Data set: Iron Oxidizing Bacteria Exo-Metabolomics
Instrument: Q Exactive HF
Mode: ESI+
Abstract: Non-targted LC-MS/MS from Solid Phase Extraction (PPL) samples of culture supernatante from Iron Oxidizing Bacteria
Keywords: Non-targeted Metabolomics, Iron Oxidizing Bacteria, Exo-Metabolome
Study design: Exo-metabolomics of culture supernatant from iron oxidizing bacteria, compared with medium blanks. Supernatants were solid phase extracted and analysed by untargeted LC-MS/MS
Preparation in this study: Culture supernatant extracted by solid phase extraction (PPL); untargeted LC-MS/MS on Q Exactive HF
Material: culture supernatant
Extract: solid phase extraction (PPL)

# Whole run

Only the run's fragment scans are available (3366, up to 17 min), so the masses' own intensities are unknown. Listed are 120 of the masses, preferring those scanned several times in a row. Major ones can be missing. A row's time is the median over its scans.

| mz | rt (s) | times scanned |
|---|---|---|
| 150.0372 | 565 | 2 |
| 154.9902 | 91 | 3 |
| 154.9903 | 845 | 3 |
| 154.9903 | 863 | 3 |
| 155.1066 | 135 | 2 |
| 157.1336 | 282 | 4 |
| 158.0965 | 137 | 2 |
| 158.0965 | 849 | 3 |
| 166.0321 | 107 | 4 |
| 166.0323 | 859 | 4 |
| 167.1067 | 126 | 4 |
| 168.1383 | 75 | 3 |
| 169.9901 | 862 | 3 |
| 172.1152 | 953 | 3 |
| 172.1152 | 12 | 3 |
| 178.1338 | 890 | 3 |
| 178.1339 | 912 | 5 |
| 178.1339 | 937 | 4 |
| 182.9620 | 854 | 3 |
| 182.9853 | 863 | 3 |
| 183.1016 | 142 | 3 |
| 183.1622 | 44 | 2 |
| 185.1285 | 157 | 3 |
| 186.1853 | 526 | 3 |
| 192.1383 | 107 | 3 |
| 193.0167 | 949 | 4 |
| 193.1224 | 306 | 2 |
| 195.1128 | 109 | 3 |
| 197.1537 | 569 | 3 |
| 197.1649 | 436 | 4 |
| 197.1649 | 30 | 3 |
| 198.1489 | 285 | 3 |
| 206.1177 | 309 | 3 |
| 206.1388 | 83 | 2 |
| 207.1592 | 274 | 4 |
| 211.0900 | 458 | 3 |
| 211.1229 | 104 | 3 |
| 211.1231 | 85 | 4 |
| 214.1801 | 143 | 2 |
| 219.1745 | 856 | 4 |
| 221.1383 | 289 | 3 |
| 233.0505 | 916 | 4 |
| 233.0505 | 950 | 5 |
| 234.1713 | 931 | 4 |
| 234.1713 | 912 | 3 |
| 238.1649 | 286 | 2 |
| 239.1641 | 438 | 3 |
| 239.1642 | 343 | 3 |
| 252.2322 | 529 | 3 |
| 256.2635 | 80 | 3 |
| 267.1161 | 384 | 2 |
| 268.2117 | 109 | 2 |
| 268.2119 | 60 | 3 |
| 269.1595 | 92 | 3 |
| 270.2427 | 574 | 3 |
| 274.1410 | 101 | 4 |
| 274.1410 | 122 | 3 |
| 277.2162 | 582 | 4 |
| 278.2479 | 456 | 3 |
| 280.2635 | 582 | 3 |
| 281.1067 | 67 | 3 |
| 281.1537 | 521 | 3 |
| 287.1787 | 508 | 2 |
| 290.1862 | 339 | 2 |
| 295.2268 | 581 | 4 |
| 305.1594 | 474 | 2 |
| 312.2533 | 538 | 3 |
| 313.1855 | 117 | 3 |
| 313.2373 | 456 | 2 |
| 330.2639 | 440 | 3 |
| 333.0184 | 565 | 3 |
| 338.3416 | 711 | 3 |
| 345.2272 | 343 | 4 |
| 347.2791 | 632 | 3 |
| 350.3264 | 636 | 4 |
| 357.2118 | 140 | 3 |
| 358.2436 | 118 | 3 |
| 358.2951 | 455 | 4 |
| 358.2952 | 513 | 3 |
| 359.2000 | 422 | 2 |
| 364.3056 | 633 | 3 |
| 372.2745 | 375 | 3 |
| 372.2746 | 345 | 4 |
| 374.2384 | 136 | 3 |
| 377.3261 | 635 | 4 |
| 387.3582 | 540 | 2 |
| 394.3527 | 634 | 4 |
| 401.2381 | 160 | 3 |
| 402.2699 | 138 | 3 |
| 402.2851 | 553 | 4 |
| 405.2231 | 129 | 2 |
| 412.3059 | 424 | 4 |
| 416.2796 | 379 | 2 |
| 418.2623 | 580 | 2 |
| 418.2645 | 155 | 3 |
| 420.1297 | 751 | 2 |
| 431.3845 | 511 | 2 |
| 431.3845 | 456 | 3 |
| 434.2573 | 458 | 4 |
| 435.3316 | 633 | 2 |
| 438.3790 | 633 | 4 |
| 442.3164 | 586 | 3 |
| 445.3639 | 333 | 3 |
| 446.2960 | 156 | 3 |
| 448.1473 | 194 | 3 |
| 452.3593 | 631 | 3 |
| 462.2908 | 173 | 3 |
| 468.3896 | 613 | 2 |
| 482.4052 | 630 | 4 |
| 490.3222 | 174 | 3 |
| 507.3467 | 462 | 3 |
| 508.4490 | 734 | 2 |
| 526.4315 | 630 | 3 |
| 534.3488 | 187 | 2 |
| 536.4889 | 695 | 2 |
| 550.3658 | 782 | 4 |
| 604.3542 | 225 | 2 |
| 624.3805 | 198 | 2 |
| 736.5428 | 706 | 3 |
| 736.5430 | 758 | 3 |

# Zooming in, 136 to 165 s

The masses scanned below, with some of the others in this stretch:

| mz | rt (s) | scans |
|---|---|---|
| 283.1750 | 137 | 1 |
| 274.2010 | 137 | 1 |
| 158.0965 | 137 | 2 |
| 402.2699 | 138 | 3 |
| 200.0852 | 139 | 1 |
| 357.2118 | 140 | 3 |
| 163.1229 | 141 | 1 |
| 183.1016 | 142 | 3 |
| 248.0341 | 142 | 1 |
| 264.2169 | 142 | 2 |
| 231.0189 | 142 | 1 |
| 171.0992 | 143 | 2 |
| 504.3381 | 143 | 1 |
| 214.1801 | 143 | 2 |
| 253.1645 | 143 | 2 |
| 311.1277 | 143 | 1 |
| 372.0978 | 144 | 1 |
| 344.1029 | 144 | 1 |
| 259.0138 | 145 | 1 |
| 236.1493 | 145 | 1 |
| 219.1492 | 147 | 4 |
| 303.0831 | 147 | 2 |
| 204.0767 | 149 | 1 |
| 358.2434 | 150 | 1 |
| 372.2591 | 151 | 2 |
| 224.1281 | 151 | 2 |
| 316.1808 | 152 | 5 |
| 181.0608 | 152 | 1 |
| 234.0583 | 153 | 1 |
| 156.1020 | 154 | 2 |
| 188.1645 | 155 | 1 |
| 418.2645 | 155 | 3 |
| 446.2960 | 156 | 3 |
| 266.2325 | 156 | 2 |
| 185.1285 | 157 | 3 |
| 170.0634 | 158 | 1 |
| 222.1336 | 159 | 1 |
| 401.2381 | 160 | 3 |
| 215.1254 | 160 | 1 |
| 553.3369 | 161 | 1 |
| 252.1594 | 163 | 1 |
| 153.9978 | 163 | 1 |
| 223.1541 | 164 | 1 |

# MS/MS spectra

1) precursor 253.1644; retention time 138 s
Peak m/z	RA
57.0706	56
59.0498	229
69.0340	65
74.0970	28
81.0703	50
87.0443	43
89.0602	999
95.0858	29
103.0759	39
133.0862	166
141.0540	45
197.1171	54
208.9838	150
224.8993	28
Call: Likely formula C11H24O6 ([M+H]+, ion C11H25O6+). Class: Organooxygen compounds.
Fragment ions:
- 57.0706 = C4H9+
- 59.0498 = C3H7O+
- 69.0340 = C4H5O+
- 81.0703 = C6H9+
- 87.0443 = C4H7O2+
- 89.0602 = C4H9O2+
- 133.0862 = C6H13O3+

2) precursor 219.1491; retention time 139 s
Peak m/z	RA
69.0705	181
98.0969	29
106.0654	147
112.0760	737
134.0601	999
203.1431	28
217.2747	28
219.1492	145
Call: Likely formula C13H18N2O ([M+H]+, ion C13H19N2O+).
Fragment ions:
- 69.0705 = C5H9+
- 106.0654 = C7H8N+
- 112.0760 = C6H10NO+
- 134.0601 = C8H8NO+ loss of C5H11N
- 219.1492 = precursor
Chance of each structure for C13H18N2O [M+H]+:
- 0.17 N-methyl-N-phenylpiperidine-1-carboxamide, CN(C(=O)N1CCCCC1)c1ccccc1
- 0.83 something else

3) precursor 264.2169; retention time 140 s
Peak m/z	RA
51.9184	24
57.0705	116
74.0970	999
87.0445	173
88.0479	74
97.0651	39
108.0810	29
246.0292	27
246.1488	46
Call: Ion formula probably C13H30NO4+.
Fragment ions:
- 57.0705 = C4H9+
- 74.0970 = C4H12N+
- 87.0445 = C4H7O2+

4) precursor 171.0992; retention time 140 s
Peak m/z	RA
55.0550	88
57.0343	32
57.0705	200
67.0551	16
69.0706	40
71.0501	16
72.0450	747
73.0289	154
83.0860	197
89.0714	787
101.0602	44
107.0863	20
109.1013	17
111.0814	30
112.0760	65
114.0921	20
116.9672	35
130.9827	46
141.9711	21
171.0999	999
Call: Low-mass fragments fit 112.0760 C6H10NO+, 101.0602 C5H9O2+.

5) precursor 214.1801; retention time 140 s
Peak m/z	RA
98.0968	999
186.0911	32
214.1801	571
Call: Likely formula C12H23NO2 ([M+H]+, ion C12H24NO2+).
Fragment ions:
- 98.0968 = C6H12N+
- 214.1801 = precursor

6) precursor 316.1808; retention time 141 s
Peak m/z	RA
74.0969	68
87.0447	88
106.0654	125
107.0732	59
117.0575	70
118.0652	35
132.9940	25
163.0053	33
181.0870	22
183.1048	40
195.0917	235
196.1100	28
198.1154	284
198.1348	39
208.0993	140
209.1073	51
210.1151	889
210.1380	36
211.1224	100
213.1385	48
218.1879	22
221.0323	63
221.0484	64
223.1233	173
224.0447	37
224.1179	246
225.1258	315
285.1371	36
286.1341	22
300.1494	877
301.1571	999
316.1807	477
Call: Ion formula probably C21H22N3+.
Fragment ions:
- 74.0969 = C4H12N+
- 106.0654 = C7H8N+
- 195.0917 = C13H11N2+
- 198.1154 = C13H14N2+•
- 208.0993 = C14H12N2+•
- 209.1073 = C14H13N2+
- 210.1151 = C14H14N2+•
- 213.1385 = C14H17N2+
- 223.1233 = C15H15N2+ loss of C6H7N
- 224.1179 = C14H14N3+ loss of C7H8
- 225.1258 = C14H15N3+•
- 300.1494 = C20H18N3+ loss of CH4
- 316.1807 = precursor
Chance of each structure for C21H21N3 [M+H]+:
- 0.27 CC1=CC(=C(c2ccc(N)cc2)c2ccc(N)c(C)c2)C=CC1=N
- 0.04 CN=C1C=CC(=C(c2ccc(N)cc2)c2ccc(NC)cc2)C=C1
- 0.69 something else

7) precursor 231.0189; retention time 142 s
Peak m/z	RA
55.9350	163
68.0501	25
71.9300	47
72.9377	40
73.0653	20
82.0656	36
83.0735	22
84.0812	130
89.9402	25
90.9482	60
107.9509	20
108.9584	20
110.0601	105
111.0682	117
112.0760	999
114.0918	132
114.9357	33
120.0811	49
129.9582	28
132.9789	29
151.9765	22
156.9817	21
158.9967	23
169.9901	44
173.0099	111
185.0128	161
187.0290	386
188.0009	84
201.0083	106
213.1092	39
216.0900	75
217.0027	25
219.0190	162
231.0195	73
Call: Likely iron adduct ion: FeC7H13NO4+.

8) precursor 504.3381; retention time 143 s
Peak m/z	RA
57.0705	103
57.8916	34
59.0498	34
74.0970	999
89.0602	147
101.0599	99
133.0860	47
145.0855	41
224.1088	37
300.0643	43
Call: Low-mass fragments fit 101.0599 C5H9O2+, 89.0602 C4H9O2+, 74.0970 C4H12N+, 57.0705 C4H9+.

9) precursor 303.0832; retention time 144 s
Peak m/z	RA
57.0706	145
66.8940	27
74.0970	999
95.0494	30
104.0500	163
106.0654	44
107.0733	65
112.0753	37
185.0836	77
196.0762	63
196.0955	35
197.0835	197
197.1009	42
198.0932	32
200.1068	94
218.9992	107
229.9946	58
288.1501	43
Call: Low-mass fragments fit 74.0970 C4H12N+.

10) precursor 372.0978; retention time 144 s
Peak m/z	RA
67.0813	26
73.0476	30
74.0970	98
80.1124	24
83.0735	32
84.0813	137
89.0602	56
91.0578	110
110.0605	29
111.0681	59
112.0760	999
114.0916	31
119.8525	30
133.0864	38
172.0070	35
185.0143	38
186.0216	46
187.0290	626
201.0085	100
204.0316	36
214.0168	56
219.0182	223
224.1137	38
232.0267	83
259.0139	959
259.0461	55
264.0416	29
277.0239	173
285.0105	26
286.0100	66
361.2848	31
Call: Low-mass fragments fit 112.0760 C6H10NO+, 89.0602 C4H9O2+, 84.0813 C5H10N+, 74.0970 C4H12N+.

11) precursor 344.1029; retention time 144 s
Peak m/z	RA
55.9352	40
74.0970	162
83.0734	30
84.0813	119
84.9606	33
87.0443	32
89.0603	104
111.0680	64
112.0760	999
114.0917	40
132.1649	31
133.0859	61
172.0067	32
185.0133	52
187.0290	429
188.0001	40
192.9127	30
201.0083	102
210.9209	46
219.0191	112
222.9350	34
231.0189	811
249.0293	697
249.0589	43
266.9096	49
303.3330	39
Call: Low-mass fragments fit 133.0859 C6H13O3+, 112.0760 C6H10NO+, 89.0603 C4H9O2+, 84.0813 C5H10N+, 74.0970 C4H12N+.

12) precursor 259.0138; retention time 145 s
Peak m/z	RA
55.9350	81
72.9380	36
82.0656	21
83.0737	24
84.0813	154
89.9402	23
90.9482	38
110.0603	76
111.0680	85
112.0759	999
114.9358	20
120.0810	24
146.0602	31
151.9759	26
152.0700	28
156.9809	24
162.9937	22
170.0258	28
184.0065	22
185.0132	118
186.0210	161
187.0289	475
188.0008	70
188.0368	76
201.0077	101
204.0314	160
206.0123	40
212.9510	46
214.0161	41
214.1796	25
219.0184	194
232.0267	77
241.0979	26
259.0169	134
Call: Likely iron adduct ion: FeC9H12N2O2Na+.

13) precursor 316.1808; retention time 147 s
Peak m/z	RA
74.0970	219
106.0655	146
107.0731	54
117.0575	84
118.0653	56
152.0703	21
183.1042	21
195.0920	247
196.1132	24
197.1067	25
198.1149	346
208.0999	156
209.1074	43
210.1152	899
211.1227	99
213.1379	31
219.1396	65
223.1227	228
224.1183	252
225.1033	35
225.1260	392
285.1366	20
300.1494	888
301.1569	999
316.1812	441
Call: Ion formula probably C21H22N3+.
Fragment ions:
- 74.0970 = C4H12N+
- 106.0655 = C7H8N+
- 118.0653 = C8H8N+
- 195.0920 = C13H11N2+
- 198.1149 = C13H14N2+•
- 208.0999 = C14H12N2+•
- 209.1074 = C14H13N2+
- 210.1152 = C14H14N2+•
- 211.1227 = C14H15N2+
- 223.1227 = C15H15N2+ loss of C6H7N
- 224.1183 = C14H14N3+ loss of C7H8
- 225.1260 = C14H15N3+•
- 300.1494 = C20H18N3+ loss of CH4
- 316.1812 = precursor
Chance of each structure for C21H21N3 [M+H]+:
- 0.27 CC1=CC(=C(c2ccc(N)cc2)c2ccc(N)c(C)c2)C=CC1=N
- 0.04 CN=C1C=CC(=C(c2ccc(N)cc2)c2ccc(NC)cc2)C=C1
- 0.69 something else

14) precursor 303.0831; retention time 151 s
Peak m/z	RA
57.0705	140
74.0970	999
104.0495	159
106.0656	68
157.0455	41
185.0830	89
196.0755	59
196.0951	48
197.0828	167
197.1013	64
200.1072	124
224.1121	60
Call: Low-mass fragments fit 74.0970 C4H12N+, 57.0705 C4H9+.

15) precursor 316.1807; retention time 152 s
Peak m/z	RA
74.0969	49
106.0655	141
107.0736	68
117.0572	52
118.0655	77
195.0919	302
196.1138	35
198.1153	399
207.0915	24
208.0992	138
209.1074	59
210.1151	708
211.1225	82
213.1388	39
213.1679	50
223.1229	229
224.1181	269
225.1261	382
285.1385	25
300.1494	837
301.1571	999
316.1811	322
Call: Ion formula probably C21H22N3+.
Fragment ions:
- 74.0969 = C4H12N+
- 106.0655 = C7H8N+
- 118.0655 = C8H8N+
- 195.0919 = C13H11N2+
- 198.1153 = C13H14N2+•
- 208.0992 = C14H12N2+•
- 209.1074 = C14H13N2+
- 210.1151 = C14H14N2+•
- 223.1229 = C15H15N2+ loss of C6H7N
- 224.1181 = C14H14N3+ loss of C7H8
- 225.1261 = C14H15N3+•
- 300.1494 = C20H18N3+ loss of CH4
- 316.1811 = precursor
Chance of each structure for C21H21N3 [M+H]+:
- 0.27 CC1=CC(=C(c2ccc(N)cc2)c2ccc(N)c(C)c2)C=CC1=N
- 0.04 CN=C1C=CC(=C(c2ccc(N)cc2)c2ccc(NC)cc2)C=C1
- 0.69 something else

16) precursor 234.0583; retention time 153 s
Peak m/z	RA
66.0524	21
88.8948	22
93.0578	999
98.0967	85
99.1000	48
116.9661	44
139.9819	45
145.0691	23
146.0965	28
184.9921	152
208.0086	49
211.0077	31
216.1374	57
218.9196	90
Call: Ion formula probably C12H12NO2S+.
Fragment ions:
- 93.0578 = C6H7N+•

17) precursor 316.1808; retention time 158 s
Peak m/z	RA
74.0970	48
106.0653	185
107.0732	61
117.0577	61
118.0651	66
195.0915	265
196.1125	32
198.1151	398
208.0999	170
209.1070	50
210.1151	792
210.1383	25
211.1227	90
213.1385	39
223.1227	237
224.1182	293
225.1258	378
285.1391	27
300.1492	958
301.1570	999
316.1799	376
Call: Ion formula probably C21H22N3+.
Fragment ions:
- 74.0970 = C4H12N+
- 106.0653 = C7H8N+
- 118.0651 = C8H8N+
- 195.0915 = C13H11N2+
- 198.1151 = C13H14N2+•
- 208.0999 = C14H12N2+•
- 209.1070 = C14H13N2+
- 210.1151 = C14H14N2+•
- 211.1227 = C14H15N2+
- 223.1227 = C15H15N2+ loss of C6H7N
- 224.1182 = C14H14N3+ loss of C7H8
- 225.1258 = C14H15N3+•
- 316.1799 = precursor
Chance of each structure for C21H21N3 [M+H]+:
- 0.27 CC1=CC(=C(c2ccc(N)cc2)c2ccc(N)c(C)c2)C=CC1=N
- 0.04 CN=C1C=CC(=C(c2ccc(N)cc2)c2ccc(NC)cc2)C=C1
- 0.69 something else

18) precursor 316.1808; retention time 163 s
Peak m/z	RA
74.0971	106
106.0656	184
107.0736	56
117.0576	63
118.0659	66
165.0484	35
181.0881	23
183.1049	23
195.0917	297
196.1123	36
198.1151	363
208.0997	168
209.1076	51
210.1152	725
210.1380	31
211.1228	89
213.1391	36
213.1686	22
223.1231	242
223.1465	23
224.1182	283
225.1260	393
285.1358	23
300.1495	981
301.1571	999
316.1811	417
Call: Ion formula probably C21H22N3+.
Fragment ions:
- 74.0971 = C4H12N+
- 106.0656 = C7H8N+
- 118.0659 = C8H8N+
- 195.0917 = C13H11N2+
- 198.1151 = C13H14N2+•
- 208.0997 = C14H12N2+•
- 209.1076 = C14H13N2+
- 210.1152 = C14H14N2+•
- 211.1228 = C14H15N2+
- 223.1231 = C15H15N2+ loss of C6H7N
- 224.1182 = C14H14N3+ loss of C7H8
- 225.1260 = C14H15N3+•
- 300.1495 = C20H18N3+ loss of CH4
- 316.1811 = precursor
Chance of each structure for C21H21N3 [M+H]+:
- 0.27 CC1=CC(=C(c2ccc(N)cc2)c2ccc(N)c(C)c2)C=CC1=N
- 0.04 CN=C1C=CC(=C(c2ccc(N)cc2)c2ccc(NC)cc2)C=C1
- 0.69 something else

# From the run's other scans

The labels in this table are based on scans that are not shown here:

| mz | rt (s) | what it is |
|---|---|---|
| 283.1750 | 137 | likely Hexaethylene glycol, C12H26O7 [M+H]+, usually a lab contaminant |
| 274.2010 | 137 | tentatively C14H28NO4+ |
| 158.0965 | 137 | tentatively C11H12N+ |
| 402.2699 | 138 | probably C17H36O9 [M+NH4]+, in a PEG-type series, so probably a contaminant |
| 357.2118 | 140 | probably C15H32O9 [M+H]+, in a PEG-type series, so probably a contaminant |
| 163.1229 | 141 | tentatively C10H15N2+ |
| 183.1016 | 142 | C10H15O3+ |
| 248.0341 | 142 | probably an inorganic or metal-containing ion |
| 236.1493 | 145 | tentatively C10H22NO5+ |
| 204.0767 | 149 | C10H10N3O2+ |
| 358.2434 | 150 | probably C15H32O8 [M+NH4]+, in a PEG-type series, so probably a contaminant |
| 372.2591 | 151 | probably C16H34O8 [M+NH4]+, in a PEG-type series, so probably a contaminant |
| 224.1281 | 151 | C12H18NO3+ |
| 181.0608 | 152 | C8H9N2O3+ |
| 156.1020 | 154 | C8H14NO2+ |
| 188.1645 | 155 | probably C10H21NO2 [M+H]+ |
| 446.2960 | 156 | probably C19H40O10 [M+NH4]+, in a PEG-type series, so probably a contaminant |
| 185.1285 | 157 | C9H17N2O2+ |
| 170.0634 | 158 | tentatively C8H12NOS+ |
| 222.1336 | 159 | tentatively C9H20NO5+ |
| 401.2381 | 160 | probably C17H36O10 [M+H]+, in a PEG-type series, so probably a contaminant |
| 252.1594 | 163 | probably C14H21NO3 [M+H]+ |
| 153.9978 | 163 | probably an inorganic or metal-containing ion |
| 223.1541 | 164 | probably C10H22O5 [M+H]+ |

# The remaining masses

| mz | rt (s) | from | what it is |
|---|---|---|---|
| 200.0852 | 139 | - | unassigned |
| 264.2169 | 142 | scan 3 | tentatively C13H30NO4+ |
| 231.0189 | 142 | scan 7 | probably an iron adduct ion |
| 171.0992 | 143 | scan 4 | unassigned |
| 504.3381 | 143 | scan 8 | unassigned |
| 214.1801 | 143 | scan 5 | probably C12H23NO2 [M+H]+ |
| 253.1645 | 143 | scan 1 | probably C11H24O6 [M+H]+ |
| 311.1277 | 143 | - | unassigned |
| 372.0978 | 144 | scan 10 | unassigned |
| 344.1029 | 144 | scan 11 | unassigned |
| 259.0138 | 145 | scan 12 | probably an iron adduct ion |
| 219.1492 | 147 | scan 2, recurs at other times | probably C13H18N2O [M+H]+ (perhaps background, or a peak's tail) |
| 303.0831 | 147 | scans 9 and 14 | unassigned |
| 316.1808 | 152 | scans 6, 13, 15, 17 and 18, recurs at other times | tentatively C21H22N3+ (perhaps background, or a peak's tail) |
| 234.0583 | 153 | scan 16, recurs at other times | tentatively C12H12NO2S+ (perhaps background, or a peak's tail) |
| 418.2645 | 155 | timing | probably [M+NH4]+ of the molecule that gives 401.2381 (C17H36O10), in a PEG-type series, so probably a contaminant |
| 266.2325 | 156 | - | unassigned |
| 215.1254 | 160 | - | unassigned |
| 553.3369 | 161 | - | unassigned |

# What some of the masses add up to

- At 160 s, 2 masses probably come from one molecule, C17H36O10, in a PEG-type series, so probably a contaminant: 401.2381 [M+H]+ and 418.2645 [M+NH4]+.